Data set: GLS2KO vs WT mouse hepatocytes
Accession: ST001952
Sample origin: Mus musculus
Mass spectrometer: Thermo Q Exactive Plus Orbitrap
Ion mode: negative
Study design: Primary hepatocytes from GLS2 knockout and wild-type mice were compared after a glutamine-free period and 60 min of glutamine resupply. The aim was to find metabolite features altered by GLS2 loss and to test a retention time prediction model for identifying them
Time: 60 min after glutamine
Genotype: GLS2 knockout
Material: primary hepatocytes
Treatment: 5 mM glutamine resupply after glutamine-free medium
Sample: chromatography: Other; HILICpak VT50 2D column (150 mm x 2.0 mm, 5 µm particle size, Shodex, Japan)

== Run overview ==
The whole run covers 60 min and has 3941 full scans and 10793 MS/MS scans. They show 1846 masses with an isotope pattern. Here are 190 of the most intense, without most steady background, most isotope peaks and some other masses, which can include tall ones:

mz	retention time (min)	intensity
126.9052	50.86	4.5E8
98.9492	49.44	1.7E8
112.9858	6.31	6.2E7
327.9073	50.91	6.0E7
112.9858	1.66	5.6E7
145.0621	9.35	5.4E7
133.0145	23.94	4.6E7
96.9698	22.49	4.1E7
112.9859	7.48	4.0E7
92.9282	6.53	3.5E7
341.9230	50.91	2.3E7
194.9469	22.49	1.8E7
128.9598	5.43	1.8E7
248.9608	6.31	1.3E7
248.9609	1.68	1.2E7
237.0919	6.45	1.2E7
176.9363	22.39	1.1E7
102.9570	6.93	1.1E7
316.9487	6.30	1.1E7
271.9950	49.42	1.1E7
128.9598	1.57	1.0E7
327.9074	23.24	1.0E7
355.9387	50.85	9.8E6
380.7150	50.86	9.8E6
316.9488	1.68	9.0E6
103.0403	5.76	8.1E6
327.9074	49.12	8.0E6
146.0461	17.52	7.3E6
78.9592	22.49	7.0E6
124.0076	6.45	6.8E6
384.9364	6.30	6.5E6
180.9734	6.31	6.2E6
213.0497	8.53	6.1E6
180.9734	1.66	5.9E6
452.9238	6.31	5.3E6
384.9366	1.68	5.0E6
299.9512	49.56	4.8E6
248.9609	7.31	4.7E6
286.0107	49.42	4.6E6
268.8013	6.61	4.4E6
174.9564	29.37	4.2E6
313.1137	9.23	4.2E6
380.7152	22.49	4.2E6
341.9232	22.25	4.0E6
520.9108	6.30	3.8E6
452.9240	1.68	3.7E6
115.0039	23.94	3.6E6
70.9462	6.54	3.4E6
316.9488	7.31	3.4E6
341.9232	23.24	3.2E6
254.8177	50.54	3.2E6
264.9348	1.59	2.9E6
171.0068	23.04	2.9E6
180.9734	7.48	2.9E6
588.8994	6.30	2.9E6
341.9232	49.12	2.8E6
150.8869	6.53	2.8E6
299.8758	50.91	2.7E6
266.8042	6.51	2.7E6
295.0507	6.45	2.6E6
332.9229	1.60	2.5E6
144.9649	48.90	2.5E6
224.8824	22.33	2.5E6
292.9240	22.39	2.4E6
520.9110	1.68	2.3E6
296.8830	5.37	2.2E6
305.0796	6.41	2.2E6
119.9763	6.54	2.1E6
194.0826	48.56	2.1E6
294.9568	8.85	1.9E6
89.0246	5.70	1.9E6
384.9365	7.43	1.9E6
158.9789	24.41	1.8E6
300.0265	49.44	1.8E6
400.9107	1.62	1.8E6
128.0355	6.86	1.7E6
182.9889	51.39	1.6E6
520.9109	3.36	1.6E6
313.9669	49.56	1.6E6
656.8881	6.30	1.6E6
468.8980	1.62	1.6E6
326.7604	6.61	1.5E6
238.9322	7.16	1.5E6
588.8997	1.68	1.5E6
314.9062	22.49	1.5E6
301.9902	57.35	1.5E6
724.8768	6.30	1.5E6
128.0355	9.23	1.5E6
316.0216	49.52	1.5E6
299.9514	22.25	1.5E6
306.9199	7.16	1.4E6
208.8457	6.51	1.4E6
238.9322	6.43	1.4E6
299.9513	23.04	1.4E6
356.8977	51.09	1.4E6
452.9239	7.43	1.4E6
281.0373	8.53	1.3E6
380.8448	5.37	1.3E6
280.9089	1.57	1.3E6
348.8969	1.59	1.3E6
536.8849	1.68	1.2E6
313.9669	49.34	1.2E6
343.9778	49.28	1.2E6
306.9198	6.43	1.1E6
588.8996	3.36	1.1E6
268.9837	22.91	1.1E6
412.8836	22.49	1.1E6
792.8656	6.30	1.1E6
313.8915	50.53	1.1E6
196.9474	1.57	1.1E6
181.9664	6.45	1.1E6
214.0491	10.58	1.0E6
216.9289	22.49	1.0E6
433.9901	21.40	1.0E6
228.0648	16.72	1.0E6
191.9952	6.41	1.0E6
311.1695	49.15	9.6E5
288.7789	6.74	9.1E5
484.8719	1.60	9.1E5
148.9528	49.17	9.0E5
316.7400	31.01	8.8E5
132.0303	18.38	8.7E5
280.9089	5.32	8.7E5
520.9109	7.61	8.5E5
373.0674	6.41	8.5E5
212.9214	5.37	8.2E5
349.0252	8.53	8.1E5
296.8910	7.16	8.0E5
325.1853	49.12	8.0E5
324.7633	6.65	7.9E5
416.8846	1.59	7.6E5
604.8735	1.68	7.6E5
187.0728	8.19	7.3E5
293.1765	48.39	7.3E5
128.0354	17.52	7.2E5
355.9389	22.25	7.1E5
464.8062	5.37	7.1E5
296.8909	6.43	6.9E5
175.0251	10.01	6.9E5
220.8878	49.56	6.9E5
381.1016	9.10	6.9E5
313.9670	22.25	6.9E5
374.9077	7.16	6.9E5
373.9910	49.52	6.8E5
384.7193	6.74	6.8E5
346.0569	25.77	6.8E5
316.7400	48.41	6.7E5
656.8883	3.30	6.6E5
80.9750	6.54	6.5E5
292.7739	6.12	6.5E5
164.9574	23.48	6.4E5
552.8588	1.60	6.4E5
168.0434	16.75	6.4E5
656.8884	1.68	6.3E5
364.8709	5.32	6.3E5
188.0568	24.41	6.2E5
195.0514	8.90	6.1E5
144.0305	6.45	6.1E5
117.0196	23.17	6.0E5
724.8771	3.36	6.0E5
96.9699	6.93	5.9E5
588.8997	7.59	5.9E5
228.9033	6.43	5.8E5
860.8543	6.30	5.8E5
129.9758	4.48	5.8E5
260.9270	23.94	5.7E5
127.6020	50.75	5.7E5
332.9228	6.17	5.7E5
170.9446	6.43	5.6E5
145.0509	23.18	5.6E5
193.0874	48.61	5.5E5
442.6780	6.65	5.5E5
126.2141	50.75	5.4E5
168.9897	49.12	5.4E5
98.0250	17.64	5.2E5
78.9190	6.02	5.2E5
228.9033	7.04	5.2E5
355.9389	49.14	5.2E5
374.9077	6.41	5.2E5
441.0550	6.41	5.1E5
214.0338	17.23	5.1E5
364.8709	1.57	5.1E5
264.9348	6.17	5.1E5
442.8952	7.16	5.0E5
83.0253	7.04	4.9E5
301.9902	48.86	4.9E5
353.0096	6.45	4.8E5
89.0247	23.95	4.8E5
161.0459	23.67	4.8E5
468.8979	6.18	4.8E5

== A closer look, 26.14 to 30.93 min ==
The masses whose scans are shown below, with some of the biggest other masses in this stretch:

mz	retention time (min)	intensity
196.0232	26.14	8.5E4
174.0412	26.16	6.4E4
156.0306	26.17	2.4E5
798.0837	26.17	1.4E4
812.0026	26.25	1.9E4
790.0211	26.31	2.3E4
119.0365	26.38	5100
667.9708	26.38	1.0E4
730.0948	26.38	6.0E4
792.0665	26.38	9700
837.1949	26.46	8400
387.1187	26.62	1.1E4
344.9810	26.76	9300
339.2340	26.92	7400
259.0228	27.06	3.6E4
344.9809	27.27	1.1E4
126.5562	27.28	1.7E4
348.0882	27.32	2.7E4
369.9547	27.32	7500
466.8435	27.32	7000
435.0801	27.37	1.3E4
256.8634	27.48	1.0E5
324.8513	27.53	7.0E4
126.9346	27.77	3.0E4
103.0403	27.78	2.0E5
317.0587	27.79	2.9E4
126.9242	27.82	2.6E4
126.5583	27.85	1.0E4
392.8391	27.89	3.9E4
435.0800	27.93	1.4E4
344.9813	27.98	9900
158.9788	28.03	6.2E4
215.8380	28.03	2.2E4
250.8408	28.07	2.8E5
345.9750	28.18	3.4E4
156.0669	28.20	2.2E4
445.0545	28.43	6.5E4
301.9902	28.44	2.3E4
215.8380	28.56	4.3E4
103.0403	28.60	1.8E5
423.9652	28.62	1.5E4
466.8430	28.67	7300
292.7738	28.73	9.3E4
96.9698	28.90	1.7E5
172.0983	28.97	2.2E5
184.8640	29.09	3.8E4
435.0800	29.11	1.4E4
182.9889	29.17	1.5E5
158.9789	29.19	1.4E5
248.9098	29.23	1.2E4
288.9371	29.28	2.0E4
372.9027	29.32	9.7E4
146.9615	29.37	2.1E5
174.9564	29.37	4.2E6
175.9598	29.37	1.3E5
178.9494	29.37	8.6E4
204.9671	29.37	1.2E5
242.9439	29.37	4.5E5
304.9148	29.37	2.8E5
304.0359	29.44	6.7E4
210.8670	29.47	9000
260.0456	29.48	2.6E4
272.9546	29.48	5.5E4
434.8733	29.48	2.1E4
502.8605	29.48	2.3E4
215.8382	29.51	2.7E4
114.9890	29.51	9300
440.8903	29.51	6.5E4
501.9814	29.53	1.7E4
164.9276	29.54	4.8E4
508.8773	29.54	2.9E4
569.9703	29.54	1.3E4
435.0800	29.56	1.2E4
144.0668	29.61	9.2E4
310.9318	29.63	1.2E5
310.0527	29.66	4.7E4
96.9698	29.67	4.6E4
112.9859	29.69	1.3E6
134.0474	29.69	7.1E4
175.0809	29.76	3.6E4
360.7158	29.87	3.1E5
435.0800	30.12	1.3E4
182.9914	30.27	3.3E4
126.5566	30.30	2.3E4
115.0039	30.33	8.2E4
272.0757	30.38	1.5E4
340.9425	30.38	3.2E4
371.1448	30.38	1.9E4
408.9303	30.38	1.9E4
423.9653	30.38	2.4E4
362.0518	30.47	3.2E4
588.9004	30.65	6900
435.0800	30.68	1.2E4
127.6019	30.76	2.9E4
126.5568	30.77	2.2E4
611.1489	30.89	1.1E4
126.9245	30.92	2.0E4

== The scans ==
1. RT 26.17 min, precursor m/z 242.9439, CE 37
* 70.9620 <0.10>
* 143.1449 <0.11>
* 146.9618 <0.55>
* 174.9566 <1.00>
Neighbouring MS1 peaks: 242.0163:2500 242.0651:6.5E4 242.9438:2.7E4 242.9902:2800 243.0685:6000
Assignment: Reads as inorganic or metal-containing ion. (p = 0.65)

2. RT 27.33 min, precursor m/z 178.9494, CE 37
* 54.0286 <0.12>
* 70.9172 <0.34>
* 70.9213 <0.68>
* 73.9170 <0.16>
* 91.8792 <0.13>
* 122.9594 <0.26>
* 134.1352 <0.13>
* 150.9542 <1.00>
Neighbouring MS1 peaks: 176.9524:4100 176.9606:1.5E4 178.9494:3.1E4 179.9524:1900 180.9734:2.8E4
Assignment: Reads as inorganic or metal-containing ion. (p = 0.65)

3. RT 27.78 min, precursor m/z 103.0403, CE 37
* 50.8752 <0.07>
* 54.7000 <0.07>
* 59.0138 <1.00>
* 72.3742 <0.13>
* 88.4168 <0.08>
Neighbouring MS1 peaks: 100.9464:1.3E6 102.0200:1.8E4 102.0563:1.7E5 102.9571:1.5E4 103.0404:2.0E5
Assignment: The ion is C4H7O3-. This scan alone may not settle the call. (p = 0.98).
Fragment ions:
59.0138 C2H3O2- loss of C2H4O

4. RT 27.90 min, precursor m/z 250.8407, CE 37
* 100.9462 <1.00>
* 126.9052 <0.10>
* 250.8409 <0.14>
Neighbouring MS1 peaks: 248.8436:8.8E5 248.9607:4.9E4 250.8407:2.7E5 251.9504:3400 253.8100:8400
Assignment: Reads as inorganic or metal-containing ion. (p = 0.65)

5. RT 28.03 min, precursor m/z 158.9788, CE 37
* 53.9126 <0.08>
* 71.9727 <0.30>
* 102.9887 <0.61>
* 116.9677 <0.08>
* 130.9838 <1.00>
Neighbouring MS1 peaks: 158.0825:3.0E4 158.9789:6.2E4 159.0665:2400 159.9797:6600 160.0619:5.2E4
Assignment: Reads as inorganic or metal-containing ion. (p = 0.65)

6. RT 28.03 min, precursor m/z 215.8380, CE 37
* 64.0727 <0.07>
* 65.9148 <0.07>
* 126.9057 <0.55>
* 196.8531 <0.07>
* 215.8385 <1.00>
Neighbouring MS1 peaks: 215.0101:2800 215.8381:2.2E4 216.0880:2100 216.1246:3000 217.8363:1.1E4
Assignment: Reads as inorganic or metal-containing ion. (p = 0.65)

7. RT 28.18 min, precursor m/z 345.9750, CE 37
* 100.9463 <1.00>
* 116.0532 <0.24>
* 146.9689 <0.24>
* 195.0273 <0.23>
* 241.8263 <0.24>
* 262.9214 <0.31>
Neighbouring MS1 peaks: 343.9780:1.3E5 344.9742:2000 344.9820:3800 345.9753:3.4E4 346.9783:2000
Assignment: Reads as inorganic or metal-containing ion. (p = 0.65)

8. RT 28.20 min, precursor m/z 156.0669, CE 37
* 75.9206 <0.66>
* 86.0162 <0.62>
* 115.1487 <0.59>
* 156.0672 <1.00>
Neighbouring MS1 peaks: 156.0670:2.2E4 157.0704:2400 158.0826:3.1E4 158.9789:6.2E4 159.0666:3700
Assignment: Ion formula probably C7H10NO3-.

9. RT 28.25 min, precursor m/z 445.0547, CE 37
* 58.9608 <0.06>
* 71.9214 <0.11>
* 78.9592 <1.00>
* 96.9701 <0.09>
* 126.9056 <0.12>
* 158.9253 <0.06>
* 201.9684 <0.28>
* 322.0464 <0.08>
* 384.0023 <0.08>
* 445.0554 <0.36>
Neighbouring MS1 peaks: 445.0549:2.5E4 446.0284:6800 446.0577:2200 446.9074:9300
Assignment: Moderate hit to Cdp-ethanolamine, NCCOP(=O)(O)OP(=O)(O)OCC1OC(n2ccc(N)nc2=O)C(O)C1O; C11H20N4O11P2 as [M-H]-. The formula is firmer than the structure. Compound class: Pyrimidine nucleotides.
Fragment ions:
78.9592 O3P-
96.9701 H2O4P-
201.9684 C2H6NO6P2-
445.0554 C11H19N4O11P2- precursor

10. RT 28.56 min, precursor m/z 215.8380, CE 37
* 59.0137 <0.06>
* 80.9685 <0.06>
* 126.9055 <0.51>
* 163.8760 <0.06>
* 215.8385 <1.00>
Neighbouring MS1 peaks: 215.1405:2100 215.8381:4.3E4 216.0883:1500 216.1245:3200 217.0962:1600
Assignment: Reads as inorganic or metal-containing ion. (p = 0.65)

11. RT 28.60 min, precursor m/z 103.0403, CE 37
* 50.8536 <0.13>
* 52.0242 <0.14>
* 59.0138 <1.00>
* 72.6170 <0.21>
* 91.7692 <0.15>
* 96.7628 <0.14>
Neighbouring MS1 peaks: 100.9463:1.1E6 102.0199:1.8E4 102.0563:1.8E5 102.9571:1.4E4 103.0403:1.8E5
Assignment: The ion is C4H7O3-. (p = 1.00).
Fragment ions:
59.0138 C2H3O2- loss of C2H4O

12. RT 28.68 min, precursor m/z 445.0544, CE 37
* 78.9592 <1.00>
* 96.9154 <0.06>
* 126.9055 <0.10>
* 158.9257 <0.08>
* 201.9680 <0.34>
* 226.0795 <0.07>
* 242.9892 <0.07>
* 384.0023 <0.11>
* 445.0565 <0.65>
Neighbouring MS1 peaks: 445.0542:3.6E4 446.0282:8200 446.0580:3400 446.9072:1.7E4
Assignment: Likely Cdp-ethanolamine, NCCOP(=O)(O)OP(=O)(O)OCC1OC(n2ccc(N)nc2=O)C(O)C1O (C11H20N4O11P2, [M-H]-). (p = 0.77). Likely class: Pyrimidine nucleotides.
Fragment ions:
78.9592 O3P- metaphosphate
201.9680 C2H6NO6P2-
384.0023 C9H12N3O10P2- (*P(=O)(O)OP(=O)(O)OCC1OC(n2ccc(N)nc2=O)C(O)C1O)
445.0565 C11H19N4O11P2- precursor
Candidates for C11H20N4O11P2 [M-H]-, with the chance of each:
Cdp-ethanolamine, NCCOP(=O)(O)OP(=O)(O)OCC1OC(n2ccc(N)nc2=O)C(O)C1O 0.77
something else 0.23

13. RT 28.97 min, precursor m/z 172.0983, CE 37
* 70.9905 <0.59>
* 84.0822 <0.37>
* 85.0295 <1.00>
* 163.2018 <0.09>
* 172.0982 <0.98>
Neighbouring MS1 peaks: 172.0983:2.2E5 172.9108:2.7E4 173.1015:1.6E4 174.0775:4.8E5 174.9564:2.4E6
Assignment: Ion C8H14NO3-, likely [M-H]- of C8H15NO3; structure open. (p = 0.80).
Fragment ions:
84.0822 C5H10N- loss of C3H4O3
85.0295 C4H5O2- loss of C4H9NO
172.0982 C8H14NO3- precursor

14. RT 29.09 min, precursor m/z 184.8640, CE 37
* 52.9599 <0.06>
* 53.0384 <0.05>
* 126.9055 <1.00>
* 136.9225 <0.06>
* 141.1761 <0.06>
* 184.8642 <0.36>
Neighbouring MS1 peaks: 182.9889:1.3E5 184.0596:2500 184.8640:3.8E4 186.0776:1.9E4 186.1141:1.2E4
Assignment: Reads as inorganic or metal-containing ion. (p = 0.65)

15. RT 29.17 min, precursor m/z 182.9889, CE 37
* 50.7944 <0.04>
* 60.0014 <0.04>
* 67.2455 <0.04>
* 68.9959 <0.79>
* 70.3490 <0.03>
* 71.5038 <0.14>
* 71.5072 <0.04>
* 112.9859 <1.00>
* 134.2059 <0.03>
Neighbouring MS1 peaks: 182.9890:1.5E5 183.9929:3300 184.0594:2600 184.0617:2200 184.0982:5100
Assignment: The ion is C3HF6O2-. (p = 0.95).
Fragment ions:
68.9959 CF3- loss of C2HF3O2
112.9859 C2F3O2- loss of CHF3

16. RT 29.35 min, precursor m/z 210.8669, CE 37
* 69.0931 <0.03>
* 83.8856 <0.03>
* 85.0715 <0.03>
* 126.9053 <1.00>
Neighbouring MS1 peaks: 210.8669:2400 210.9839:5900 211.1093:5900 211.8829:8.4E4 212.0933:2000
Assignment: Reads as inorganic or metal-containing ion. (p = 0.65) The spectrum may be mixed.

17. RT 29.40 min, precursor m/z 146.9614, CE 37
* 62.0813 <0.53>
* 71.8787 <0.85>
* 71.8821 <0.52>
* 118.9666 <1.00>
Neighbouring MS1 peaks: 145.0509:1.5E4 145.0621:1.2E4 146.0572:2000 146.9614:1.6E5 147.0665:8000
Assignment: Reads as inorganic or metal-containing ion. (p = 0.65)

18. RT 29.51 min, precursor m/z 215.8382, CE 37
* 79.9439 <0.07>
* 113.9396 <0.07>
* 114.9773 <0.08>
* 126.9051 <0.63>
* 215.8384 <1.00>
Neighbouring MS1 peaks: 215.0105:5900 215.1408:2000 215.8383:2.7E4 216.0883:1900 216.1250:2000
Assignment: Reads as inorganic or metal-containing ion. (p = 0.65)

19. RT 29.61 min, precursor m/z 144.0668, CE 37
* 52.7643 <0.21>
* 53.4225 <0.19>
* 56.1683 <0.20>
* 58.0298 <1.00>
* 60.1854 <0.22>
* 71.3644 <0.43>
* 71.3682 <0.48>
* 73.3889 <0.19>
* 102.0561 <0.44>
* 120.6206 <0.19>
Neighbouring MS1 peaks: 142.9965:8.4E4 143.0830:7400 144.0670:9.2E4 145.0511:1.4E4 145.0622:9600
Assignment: Tentatively 4-acetamidobutanoate, CC(=O)NCCCC(=O)O (C6H11NO3, [M-H]-). Some main peaks are unassigned, so the spectrum may be mixed.

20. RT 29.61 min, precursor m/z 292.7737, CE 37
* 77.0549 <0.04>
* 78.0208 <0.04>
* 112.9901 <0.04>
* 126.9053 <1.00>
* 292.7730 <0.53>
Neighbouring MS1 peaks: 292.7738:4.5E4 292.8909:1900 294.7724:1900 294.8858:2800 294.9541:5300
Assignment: Reads as inorganic or metal-containing ion. (p = 0.65)

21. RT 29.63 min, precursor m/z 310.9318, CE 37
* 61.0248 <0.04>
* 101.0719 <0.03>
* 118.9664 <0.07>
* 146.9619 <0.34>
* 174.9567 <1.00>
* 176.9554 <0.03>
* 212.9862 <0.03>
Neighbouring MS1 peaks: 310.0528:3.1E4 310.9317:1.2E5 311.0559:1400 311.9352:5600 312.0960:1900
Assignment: Reads as inorganic or metal-containing ion. (p = 0.80)

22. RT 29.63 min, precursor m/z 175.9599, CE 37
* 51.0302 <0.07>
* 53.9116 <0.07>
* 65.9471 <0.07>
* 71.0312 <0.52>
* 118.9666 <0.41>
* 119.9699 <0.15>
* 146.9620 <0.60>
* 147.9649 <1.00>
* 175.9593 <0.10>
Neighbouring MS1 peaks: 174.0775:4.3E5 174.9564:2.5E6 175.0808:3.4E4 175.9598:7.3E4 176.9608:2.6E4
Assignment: Reads as inorganic or metal-containing ion. (p = 0.80)

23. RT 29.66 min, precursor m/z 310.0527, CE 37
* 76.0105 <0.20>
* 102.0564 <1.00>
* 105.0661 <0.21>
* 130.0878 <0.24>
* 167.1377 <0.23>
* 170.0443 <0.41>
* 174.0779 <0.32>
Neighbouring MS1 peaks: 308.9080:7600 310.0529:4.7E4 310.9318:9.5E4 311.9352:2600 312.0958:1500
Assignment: No annotation.

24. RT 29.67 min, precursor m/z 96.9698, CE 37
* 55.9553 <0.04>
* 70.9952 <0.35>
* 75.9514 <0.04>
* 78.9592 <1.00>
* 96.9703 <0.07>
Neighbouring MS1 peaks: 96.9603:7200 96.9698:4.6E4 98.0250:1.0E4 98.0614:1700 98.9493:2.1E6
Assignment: Reads as inorganic or metal-containing ion. (p = 0.65)

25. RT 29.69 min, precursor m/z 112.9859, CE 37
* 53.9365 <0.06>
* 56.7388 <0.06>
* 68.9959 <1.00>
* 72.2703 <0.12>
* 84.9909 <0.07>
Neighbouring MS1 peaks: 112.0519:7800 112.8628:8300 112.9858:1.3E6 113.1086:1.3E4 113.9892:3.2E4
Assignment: Ion C2F3O2-, likely [M-H]- of C2HF3O2; structure open. (p = 0.99). Likely class: Carboxylic acids and derivatives.
Fragment ions:
68.9959 CF3- loss of CO2
84.9909 CF3O- loss of CO
Candidates for C2HF3O2 [M-H]-, with the chance of each:
Trifluoroacetic acid, O=C(O)C(F)(F)F 0.48
2,2-difluoro-2-hydroxyacetyl fluoride, O=C(F)C(O)(F)F 0.18
fluoro 2,2-difluoroacetate, O=C(OF)C(F)F 0.03
something else 0.31

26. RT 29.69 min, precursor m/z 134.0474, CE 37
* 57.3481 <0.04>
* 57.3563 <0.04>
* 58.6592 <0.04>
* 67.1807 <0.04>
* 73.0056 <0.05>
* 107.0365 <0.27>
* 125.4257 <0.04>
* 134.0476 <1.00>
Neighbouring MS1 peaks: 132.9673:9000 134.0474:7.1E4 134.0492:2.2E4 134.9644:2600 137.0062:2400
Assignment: Tentatively Adenine, Nc1nc[nH]c2ncnc1-2 (C5H5N5, [M-H]-). This scan alone may not settle the call. (p = 0.63).
Fragment ions:
107.0365 C4H3N4- loss of HCN
134.0476 C5H4N5- precursor
Candidates for C5H5N5 [M-H]-, with the chance of each:
Adenine, Nc1nc[nH]c2ncnc1-2 0.63
1H-Pyrazolo[3,4-d]pyrimidin-4-amine, Nc1ncnc2[nH]ncc12 0.03
something else 0.34

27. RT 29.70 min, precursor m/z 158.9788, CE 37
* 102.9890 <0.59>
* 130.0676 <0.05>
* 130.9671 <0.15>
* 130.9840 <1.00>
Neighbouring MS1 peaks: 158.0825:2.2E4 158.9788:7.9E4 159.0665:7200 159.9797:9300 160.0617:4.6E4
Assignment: Likely magnesium adduct ion: MgC3H3O6-. This scan alone may not settle the call. (p = 0.84)

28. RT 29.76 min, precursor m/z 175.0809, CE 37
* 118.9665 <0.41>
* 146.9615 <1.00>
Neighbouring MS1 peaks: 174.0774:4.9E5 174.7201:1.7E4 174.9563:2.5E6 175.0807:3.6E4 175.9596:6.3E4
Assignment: Reads as inorganic or metal-containing ion. (p = 0.80) The spectrum may be mixed.

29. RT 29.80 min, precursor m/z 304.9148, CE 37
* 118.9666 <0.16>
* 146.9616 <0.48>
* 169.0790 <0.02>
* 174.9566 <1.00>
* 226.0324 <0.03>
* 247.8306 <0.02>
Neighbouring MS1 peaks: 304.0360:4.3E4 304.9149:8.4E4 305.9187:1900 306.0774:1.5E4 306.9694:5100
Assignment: Reads as inorganic or metal-containing ion. (p = 0.80)

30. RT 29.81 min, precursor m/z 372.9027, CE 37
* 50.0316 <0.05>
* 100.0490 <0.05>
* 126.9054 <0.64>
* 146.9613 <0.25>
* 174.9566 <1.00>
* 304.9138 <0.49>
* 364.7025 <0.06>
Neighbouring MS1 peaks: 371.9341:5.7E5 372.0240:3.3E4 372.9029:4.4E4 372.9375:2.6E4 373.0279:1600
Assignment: Reads as inorganic or metal-containing ion. (p = 0.80)

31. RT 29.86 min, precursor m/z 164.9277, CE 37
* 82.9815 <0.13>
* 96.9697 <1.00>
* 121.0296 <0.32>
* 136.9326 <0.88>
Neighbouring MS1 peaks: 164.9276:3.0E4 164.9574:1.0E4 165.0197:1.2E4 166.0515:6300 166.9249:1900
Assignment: Reads as inorganic or metal-containing ion. (p = 0.65)

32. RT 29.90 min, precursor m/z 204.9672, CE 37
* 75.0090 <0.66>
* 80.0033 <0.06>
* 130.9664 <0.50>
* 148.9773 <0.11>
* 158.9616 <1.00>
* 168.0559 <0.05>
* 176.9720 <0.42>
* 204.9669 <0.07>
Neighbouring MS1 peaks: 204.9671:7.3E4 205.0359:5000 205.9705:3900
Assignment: Reads as inorganic or metal-containing ion. (p = 0.80)

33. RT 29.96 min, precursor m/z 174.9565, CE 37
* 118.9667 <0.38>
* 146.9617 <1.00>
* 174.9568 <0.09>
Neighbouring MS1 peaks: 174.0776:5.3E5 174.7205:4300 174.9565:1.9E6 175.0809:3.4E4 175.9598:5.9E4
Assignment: Reads as inorganic or metal-containing ion. (p = 0.80)

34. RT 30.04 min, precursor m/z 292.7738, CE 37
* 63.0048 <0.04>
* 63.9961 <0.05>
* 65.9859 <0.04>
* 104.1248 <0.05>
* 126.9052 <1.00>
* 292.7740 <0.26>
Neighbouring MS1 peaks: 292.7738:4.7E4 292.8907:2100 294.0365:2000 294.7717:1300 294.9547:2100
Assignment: Reads as inorganic or metal-containing ion. (p = 0.65)

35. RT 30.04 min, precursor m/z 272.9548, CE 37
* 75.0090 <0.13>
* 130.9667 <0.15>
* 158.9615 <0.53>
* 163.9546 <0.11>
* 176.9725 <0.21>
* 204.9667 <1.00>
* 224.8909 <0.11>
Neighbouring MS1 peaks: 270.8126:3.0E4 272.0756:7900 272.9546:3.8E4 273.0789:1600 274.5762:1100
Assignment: Reads as inorganic or metal-containing ion. (p = 0.80)

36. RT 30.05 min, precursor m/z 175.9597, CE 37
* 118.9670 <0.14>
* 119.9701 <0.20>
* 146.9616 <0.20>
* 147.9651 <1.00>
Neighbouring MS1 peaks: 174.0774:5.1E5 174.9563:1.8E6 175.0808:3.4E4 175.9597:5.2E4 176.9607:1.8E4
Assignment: Reads as inorganic or metal-containing ion. (p = 0.80)

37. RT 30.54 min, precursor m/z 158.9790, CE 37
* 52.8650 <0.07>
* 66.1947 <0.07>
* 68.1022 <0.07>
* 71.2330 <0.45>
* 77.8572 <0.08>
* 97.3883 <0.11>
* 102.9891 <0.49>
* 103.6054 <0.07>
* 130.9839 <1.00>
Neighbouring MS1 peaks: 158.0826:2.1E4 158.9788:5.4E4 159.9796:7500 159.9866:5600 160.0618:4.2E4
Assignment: Likely magnesium adduct ion: MgC3H3O6-. This scan alone may not settle the call. (p = 0.84)

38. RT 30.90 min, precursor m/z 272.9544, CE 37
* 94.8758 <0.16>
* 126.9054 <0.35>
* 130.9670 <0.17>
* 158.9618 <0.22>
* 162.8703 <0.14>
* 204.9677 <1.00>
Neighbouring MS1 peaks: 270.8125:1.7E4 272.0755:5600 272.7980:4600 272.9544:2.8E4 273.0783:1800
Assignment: Reads as inorganic or metal-containing ion. (p = 0.80)

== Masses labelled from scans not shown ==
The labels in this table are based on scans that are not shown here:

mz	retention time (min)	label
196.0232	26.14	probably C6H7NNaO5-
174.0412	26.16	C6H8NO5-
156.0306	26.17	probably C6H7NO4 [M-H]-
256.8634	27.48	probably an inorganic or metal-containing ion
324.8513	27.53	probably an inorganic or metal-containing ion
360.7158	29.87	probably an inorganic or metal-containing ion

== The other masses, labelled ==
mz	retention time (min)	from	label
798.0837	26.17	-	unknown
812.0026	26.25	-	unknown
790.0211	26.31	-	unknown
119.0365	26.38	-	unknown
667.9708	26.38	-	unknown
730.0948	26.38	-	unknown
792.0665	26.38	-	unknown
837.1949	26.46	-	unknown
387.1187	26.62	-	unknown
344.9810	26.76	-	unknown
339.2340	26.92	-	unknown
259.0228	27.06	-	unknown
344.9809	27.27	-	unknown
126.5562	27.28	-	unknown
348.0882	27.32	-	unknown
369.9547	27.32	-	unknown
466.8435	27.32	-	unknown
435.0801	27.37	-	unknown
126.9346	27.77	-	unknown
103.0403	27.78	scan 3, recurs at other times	probably C4H7O3- (perhaps background, or a peak's tail)
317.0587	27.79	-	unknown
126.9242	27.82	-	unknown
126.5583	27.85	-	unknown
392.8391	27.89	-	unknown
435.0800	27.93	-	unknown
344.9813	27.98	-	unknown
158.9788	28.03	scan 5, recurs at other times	probably an inorganic or metal-containing ion (perhaps background, or a peak's tail)
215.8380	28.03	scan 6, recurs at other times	probably an inorganic or metal-containing ion (perhaps background, or a peak's tail)
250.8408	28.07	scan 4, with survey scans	probably an isotope peak of 248.8438
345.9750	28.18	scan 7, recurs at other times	probably an inorganic or metal-containing ion (perhaps background, or a peak's tail)
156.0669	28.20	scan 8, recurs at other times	tentatively C7H10NO3- (perhaps background, or a peak's tail)
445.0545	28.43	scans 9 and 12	likely Cdp-ethanolamine, C11H20N4O11P2 [M-H]-
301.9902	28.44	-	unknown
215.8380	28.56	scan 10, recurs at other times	probably an inorganic or metal-containing ion (perhaps background, or a peak's tail)
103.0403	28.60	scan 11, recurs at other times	C4H7O3- (perhaps background, or a peak's tail)
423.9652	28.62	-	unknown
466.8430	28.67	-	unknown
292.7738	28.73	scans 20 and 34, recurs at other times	probably an inorganic or metal-containing ion (perhaps background, or a peak's tail)
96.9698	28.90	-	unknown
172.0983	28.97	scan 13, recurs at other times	probably C8H15NO3 [M-H]- (perhaps background, or a peak's tail)
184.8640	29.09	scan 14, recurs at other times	probably an inorganic or metal-containing ion (perhaps background, or a peak's tail)
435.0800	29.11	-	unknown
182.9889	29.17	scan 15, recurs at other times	C3HF6O2- (perhaps background, or a peak's tail)
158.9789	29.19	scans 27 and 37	probably a magnesium adduct ion
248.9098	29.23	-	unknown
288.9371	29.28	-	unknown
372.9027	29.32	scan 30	probably an inorganic or metal-containing ion
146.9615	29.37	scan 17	probably an inorganic or metal-containing ion
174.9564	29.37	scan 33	probably an inorganic or metal-containing ion
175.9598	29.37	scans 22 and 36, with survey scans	probably an isotope peak of 174.9564
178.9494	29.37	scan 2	probably an inorganic or metal-containing ion
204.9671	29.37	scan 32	probably an inorganic or metal-containing ion
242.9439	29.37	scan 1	probably an inorganic or metal-containing ion
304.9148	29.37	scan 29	probably an inorganic or metal-containing ion
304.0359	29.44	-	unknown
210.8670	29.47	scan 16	probably an inorganic or metal-containing ion
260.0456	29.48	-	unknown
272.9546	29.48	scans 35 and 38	probably an inorganic or metal-containing ion
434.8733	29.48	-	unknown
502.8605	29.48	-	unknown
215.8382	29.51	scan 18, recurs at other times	probably an inorganic or metal-containing ion (perhaps background, or a peak's tail)
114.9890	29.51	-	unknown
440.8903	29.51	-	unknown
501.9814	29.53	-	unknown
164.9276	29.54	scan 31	probably an inorganic or metal-containing ion
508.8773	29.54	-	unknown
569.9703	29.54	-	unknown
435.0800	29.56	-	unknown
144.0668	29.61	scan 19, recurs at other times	tentatively 4-acetamidobutanoate, C6H11NO3 [M-H]- (the spectrum may be mixed) (perhaps background, or a peak's tail)
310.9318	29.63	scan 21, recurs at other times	probably an inorganic or metal-containing ion (perhaps background, or a peak's tail)
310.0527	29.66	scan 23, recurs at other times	unknown (perhaps background, or a peak's tail)
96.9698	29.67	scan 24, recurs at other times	probably an inorganic or metal-containing ion (perhaps background, or a peak's tail)
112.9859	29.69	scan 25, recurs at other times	probably C2HF3O2 [M-H]- (perhaps background, or a peak's tail)
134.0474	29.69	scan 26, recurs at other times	tentatively Adenine, C5H5N5 [M-H]- (perhaps background, or a peak's tail)
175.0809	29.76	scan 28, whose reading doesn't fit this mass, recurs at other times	unknown (perhaps background, or a peak's tail)
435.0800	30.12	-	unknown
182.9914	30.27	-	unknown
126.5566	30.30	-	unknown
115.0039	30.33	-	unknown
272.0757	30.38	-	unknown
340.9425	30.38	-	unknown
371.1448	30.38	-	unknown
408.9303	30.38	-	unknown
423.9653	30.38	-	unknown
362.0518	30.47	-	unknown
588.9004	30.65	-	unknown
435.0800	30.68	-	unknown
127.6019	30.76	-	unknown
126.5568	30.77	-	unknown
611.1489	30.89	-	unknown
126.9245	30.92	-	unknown